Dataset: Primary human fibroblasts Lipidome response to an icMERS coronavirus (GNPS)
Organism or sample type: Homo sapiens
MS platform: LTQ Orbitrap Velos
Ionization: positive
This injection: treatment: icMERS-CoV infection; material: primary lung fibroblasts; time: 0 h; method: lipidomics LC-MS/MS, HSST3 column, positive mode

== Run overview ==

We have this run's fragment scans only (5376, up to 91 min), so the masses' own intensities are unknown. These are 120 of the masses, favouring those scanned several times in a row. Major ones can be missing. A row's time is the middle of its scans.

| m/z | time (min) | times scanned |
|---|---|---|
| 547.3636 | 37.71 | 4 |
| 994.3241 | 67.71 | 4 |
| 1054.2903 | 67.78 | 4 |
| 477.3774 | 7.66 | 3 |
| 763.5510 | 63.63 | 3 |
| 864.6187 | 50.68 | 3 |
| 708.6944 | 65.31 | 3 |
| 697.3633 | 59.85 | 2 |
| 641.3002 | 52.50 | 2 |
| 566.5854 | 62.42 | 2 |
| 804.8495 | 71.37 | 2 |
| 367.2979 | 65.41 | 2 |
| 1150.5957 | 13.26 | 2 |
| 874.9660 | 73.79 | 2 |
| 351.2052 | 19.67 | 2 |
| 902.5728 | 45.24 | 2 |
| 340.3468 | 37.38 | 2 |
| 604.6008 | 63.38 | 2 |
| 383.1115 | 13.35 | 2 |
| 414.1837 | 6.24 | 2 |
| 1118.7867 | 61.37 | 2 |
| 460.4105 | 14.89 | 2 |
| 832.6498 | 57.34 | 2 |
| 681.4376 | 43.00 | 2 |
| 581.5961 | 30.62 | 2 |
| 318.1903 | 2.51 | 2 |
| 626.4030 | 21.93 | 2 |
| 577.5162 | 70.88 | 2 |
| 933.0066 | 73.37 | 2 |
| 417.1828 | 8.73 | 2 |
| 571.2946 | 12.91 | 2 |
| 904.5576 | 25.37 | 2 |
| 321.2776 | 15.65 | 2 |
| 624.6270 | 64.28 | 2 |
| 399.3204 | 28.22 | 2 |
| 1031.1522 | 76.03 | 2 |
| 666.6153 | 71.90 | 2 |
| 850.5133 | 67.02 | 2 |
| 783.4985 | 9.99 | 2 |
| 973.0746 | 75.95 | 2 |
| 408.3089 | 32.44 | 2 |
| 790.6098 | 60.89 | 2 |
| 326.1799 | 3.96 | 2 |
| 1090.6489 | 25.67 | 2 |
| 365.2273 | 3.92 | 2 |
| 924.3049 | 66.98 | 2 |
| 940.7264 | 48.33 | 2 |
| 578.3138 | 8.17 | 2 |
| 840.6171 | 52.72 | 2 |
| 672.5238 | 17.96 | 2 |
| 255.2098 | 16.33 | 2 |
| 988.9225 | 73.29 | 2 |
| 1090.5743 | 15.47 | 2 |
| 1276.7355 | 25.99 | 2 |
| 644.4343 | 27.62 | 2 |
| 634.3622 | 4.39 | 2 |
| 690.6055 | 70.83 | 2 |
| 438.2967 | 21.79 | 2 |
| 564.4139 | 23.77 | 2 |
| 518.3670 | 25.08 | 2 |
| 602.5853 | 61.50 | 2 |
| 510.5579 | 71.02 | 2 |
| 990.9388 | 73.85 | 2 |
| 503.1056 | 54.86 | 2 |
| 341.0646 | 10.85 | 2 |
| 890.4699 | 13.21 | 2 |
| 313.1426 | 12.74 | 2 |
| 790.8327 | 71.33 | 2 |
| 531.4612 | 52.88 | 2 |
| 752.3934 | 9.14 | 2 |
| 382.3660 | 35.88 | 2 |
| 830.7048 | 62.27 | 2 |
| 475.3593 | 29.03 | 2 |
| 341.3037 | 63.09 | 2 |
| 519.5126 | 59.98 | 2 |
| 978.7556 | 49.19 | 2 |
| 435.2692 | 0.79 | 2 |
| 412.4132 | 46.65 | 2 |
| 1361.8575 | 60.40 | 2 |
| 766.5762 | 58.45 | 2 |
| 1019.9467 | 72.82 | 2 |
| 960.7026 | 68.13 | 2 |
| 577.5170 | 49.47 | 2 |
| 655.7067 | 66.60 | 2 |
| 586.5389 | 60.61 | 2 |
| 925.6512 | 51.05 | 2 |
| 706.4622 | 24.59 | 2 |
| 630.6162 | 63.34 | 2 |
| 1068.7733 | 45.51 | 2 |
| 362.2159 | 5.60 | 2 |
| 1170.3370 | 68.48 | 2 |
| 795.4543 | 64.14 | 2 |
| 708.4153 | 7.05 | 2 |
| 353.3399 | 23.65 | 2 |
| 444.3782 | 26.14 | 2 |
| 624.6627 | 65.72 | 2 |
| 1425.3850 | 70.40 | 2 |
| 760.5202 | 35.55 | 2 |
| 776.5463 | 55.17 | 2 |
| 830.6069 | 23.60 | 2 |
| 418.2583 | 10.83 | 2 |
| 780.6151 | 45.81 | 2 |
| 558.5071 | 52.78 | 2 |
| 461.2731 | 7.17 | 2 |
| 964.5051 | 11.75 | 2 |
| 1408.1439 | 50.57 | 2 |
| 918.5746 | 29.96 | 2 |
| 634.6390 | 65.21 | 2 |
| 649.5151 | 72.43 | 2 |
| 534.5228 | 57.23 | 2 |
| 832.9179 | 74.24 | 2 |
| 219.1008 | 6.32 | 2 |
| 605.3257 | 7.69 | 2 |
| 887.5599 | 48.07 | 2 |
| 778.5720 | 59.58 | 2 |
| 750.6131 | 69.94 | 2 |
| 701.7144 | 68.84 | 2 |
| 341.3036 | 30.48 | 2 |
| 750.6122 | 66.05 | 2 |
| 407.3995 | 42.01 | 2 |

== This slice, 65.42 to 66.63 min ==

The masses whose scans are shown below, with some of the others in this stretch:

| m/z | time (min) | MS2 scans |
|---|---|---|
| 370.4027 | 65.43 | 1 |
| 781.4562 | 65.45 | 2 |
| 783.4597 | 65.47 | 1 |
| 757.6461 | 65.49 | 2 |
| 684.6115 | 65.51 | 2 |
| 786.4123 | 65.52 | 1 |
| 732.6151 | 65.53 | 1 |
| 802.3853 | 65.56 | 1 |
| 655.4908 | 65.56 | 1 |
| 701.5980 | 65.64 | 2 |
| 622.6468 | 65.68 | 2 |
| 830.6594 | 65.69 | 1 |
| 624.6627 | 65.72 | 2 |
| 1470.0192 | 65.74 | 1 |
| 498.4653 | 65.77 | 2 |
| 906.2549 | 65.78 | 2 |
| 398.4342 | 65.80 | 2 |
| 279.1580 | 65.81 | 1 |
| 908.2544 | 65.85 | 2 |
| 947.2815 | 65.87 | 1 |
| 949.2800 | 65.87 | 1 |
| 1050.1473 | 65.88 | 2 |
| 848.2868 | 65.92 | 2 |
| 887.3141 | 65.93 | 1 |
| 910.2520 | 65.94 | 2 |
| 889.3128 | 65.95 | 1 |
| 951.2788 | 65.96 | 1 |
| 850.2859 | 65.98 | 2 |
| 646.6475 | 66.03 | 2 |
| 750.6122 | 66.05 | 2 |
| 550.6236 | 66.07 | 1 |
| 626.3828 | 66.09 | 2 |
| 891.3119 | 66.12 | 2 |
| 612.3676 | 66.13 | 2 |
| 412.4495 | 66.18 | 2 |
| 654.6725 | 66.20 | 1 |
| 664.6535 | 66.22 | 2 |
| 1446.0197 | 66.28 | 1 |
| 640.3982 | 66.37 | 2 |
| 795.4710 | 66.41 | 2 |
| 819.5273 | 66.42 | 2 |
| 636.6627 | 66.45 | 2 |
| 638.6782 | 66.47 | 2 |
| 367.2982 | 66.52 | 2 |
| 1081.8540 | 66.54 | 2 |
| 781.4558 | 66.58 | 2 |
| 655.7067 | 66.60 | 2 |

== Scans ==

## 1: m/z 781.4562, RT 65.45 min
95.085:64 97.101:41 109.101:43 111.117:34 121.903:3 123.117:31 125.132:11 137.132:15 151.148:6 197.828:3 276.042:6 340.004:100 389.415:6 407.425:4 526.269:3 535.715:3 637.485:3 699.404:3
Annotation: Small ions: 151.148 C11H19+, 137.132 C10H17+, 125.132 C9H17+, 123.117 C9H15+, 111.117 C8H15+, 109.101 C8H13+, 97.101 C7H13+, 95.085 C7H11+.

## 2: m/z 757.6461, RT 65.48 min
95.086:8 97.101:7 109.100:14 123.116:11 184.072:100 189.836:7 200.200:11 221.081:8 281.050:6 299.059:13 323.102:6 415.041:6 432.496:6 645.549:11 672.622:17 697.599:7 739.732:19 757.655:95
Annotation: Small ions: 123.116 C9H15+, 109.100 C8H13+, 97.101 C7H13+, 95.086 C7H11+.

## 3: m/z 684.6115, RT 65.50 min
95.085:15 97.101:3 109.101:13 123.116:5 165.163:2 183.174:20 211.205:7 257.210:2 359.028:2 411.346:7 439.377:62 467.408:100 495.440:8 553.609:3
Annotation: Level 3: TG 38:0 | C41H78O6 | [M+NH4]+.
Annotated peaks: 495.440 = C31H59O4+; 467.408 = C29H55O4+; 439.377 = C27H51O4+; 411.346 = C25H47O4+; 211.205 = C14H27O+; 183.174 = C12H23O+; 123.116 = C9H15+; 109.101 = C8H13+; 95.085 = C7H11+

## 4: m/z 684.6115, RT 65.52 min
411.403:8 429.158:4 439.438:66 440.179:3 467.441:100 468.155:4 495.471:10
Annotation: Ion formula C41H82NO6+; adduct and structure open. A better scan would help confirm this.

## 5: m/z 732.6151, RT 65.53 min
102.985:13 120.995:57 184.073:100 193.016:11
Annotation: Tentative formulas, best first: C42H86NO6S+ 0.11.

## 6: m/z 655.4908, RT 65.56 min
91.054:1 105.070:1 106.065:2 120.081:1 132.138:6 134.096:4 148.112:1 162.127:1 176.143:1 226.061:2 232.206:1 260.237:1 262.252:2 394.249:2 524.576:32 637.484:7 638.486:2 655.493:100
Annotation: Small ions: 134.096 C9H12N+, 132.138 C7H18NO+, 106.065 C7H8N+.

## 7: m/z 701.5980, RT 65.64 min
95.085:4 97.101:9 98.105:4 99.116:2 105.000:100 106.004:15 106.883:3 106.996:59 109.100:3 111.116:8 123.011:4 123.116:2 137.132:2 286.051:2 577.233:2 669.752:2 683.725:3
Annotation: Small ions: 111.116 C8H15+, 97.101 C7H13+.

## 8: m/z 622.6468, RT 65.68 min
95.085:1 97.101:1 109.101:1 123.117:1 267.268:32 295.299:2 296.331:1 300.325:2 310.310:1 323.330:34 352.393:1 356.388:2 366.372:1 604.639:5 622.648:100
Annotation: Tentative composition C41H84NO2+. (p = 0.86).
Annotated peaks: 622.648 = C41H84NO2+ (precursor); 604.639 = C41H82NO+ (loss of H2O); 356.388 = C23H50NO+; 352.393 = C24H50N+; 323.330 = C22H43O+; 300.325 = C19H42NO+; 295.299 = C20H39O+; 267.268 = C18H35O+

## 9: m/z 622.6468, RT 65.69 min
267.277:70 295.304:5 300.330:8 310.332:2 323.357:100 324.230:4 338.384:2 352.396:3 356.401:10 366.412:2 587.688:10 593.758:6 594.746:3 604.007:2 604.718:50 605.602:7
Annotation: Tentative composition C41H84NO2+. A better scan would help confirm this.

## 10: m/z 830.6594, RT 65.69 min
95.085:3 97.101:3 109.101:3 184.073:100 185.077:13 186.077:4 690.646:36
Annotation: PC 39:1, C47H92NO8P, [M+H]+; phosphatidylcholine by its class-specific fragments. Only the total of carbons and double bonds is known.
Annotated peaks: 184.073 = C5H15NO4P+

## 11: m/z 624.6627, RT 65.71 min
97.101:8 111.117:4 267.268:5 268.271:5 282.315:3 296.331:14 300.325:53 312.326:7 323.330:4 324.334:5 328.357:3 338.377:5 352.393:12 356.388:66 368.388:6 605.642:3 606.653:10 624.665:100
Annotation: Ion C41H86NO2+; neutral C41H85NO2, RDBE 0; structure open.
Annotated peaks: 624.665 = C41H86NO2+ (precursor); 606.653 = C41H84NO+ (loss of H2O); 368.388 = C24H50NO+; 356.388 = C23H50NO+; 352.393 = C24H50N+; 338.377 = C23H48N+; 328.357 = C21H46NO+; 323.330 = C22H43O+; 312.326 = C20H42NO+; 300.325 = C19H42NO+; 296.331 = C20H42N+; 282.315 = C19H40N+; 267.268 = C18H35O+; 111.117 = C8H15+; 97.101 = C7H13+

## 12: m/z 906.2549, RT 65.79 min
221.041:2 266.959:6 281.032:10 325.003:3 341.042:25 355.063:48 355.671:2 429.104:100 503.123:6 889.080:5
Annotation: Reads as siloxane background ion. A better scan would help confirm this. (p = 0.93)

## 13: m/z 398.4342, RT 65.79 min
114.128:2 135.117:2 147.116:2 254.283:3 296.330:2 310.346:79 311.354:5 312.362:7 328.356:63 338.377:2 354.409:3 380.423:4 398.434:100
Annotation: Ion formula C26H56NO+; adduct and structure open. (p = 0.99).
Annotated peaks: 398.434 = C26H56NO+ (precursor); 380.423 = C26H54N+ (loss of H2O); 328.356 = C21H46NO+ (loss of C5H10); 312.362 = C21H46N+ (loss of C5H10O); 310.346 = C21H44N+ (loss of C5H12O)

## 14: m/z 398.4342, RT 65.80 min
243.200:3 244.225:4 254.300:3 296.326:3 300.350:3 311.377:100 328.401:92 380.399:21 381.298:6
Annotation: Tentative composition C26H56NO+. A better scan would help confirm this. Some main peaks are unassigned, so the spectrum may be mixed.

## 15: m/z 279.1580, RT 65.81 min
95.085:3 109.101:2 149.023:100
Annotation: C16H22O4, seen as [M+H]+. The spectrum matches Dibutyl phthalate, CCCCOC(=O)c1ccccc1C(=O)OCCCC (MSI level 2). Regioisomers cannot be ruled out by MS2.
Annotated peaks: 149.023 = C8H5O3+; 109.101 = C8H13+; 95.085 = C7H11+

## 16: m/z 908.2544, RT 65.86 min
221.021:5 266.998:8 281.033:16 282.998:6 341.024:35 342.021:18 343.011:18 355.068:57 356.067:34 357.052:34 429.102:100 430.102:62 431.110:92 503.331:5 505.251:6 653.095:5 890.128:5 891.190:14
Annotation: Reads as siloxane background ion. A better scan would help confirm this. (p = 0.93)

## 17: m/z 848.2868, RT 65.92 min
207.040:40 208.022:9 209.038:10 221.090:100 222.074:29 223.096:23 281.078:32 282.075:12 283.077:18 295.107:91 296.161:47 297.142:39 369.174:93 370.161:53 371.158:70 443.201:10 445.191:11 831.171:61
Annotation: Reads as siloxane background ion. A better scan would help confirm this. (p = 0.93)

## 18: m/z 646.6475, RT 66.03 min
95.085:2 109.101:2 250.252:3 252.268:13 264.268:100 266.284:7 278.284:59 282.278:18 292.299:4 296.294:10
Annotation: Level 3: Cer 43:1;O2 | C43H85NO3 | [M+H-H2O]+.
Annotated peaks: 296.294 = C19H38NO+; 282.278 = C18H36NO+; 278.284 = C19H36N+; 266.284 = C18H36N+; 264.268 = C18H34N+; 252.268 = C17H34N+

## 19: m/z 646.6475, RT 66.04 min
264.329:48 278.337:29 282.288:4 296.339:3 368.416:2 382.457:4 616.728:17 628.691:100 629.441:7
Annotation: Ion formula C43H84NO2+; adduct and structure open. A better scan would help confirm this. Some main peaks are unassigned, so the spectrum may be mixed.

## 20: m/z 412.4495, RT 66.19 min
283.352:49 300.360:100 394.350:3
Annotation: Ion formula C27H58NO+; adduct and structure open. A better scan would help confirm this.

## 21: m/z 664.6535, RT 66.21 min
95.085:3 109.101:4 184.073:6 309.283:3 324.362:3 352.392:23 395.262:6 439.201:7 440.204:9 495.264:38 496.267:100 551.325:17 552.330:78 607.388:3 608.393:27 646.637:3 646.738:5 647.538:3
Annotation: Tentative composition C43H86NO3+.

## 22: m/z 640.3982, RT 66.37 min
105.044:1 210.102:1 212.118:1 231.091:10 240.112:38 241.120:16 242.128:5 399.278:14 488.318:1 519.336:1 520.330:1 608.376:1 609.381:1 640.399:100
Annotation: [M+H]+ of C42H49N5O; a weak lead is CCCCCCCCCCCCc1ccc(Nc2ccc3ccccc3c2N=Nc2cc(C)c(N=Nc3ccccc3)cc2OC)cc1 or something close to it. (p = 0.52).
Annotated peaks: 640.399 = C42H50N5O+ (precursor); 399.278 = C28H35N2+; 242.128 = C14H16N3O+; 241.120 = C14H15N3O+•; 240.112 = C14H14N3O+; 231.091 = C16H11N2+
Candidates for C42H49N5O [M+H]+, with the chance of each: 0.28 CCCCCCCCCCCCc1ccc(Nc2ccc3ccccc3c2N=Nc2cc(C)c(N=Nc3ccccc3)cc2OC)cc1; 0.72 none of these

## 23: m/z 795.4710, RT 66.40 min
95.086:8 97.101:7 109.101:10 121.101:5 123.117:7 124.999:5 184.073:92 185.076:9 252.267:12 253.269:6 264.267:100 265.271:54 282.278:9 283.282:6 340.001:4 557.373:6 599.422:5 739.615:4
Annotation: Small ions: 123.117 C9H15+, 109.101 C8H13+, 97.101 C7H13+, 95.086 C7H11+.

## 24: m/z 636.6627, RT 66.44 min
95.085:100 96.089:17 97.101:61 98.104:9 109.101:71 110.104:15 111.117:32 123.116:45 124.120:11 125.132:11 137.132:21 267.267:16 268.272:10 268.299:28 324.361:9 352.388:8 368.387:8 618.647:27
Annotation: Ion formula C42H86NO2+; adduct and structure open. (p = 0.93).
Annotated peaks: 368.387 = C24H50NO+; 324.361 = C22H46N+; 268.299 = C18H38N+; 267.267 = C18H35O+; 137.132 = C10H17+; 125.132 = C9H17+; 123.116 = C9H15+; 111.117 = C8H15+; 109.101 = C8H13+; 97.101 = C7H13+; 95.085 = C7H11+

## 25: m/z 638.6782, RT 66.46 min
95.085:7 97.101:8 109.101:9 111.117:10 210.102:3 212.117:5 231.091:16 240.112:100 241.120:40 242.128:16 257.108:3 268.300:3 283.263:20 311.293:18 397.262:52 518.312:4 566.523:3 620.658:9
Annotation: Tentative composition C42H88NO2+. A better scan would help confirm this.

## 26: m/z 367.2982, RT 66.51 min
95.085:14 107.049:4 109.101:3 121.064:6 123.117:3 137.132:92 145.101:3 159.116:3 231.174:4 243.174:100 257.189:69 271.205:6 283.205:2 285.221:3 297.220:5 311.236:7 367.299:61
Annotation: Tentative composition C26H39O+. (p = 0.51).
Annotated peaks: 367.299 = C26H39O+ (precursor); 311.236 = C22H31O+ (loss of C4H8); 297.220 = C21H29O+ (loss of C5H10); 271.205 = C19H27O+ (loss of C7H12); 257.189 = C18H25O+; 243.174 = C17H23O+; 137.132 = C10H17+; 121.064 = C8H9O+; 95.085 = C7H11+

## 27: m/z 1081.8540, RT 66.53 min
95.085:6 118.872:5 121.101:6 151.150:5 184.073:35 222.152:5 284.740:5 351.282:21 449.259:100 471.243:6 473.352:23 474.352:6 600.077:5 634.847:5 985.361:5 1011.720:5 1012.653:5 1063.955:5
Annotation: Small ions: 121.101 C9H13+, 95.085 C7H11+.

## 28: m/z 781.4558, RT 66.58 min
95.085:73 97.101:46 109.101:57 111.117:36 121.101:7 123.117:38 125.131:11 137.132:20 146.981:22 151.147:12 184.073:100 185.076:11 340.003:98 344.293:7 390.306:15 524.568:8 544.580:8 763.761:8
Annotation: Small ions: 151.147 C11H19+, 137.132 C10H17+, 123.117 C9H15+, 121.101 C9H13+, 111.117 C8H15+, 109.101 C8H13+, 97.101 C7H13+, 95.085 C7H11+.

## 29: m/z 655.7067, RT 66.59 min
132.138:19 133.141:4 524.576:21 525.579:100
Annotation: Reads as inorganic or metal-containing ion. (p = 0.80)

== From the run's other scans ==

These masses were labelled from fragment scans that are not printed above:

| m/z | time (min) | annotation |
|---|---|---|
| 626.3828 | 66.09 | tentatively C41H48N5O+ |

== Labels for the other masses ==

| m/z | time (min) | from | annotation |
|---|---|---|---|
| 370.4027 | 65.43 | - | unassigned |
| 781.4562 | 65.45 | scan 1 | unassigned |
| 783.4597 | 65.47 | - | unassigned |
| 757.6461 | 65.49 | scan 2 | unassigned |
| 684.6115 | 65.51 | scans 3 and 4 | TG 38:0, C41H78O6 [M+NH4]+ |
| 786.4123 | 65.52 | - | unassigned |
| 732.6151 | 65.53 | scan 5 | unassigned |
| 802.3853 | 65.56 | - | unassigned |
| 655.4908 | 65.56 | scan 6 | unassigned |
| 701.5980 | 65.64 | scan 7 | unassigned |
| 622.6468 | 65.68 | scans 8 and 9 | tentatively C41H84NO2+ |
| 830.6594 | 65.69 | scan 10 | PC 39:1, C47H92NO8P [M+H]+ |
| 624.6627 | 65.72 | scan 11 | C41H86NO2+ |
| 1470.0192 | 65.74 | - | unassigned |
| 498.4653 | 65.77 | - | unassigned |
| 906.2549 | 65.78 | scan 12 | probably a siloxane background ion |
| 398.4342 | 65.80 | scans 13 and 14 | C26H56NO+ |
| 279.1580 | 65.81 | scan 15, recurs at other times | putatively Dibutyl phthalate or an isomer, C16H22O4 [M+H]+, usually a lab contaminant (perhaps background, or a peak's tail) |
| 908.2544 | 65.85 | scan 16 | probably a siloxane background ion |
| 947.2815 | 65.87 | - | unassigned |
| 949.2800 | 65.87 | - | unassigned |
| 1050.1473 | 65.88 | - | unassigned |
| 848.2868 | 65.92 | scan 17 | probably a siloxane background ion |
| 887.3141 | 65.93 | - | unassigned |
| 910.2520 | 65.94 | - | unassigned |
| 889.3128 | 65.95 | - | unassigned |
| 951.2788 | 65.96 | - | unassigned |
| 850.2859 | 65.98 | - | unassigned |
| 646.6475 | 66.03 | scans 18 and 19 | Cer 43:1;O2, C43H85NO3 [M+H-H2O]+ |
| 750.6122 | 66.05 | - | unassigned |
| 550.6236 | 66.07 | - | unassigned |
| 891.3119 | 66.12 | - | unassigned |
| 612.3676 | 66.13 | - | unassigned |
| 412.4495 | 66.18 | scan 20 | probably C27H58NO+ |
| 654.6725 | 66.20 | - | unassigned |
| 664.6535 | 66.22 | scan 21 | tentatively C43H86NO3+ |
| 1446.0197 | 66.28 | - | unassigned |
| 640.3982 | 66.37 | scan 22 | tentatively CCCCCCCCCCCCc1ccc(Nc2ccc3ccccc3c2N=Nc2cc(C)c(N=Nc3ccccc3)cc2OC)cc1 or an isomer, C42H49N5O [M+H]+, usually a lab contaminant |
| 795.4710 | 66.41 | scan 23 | unassigned |
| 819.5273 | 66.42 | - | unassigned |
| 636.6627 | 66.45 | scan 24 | C42H86NO2+ |
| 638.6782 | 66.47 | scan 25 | tentatively C42H88NO2+ |
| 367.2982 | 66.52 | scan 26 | tentatively C26H39O+ |
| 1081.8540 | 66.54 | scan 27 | unassigned |
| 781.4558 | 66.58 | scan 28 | unassigned |
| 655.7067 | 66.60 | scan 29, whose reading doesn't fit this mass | unassigned |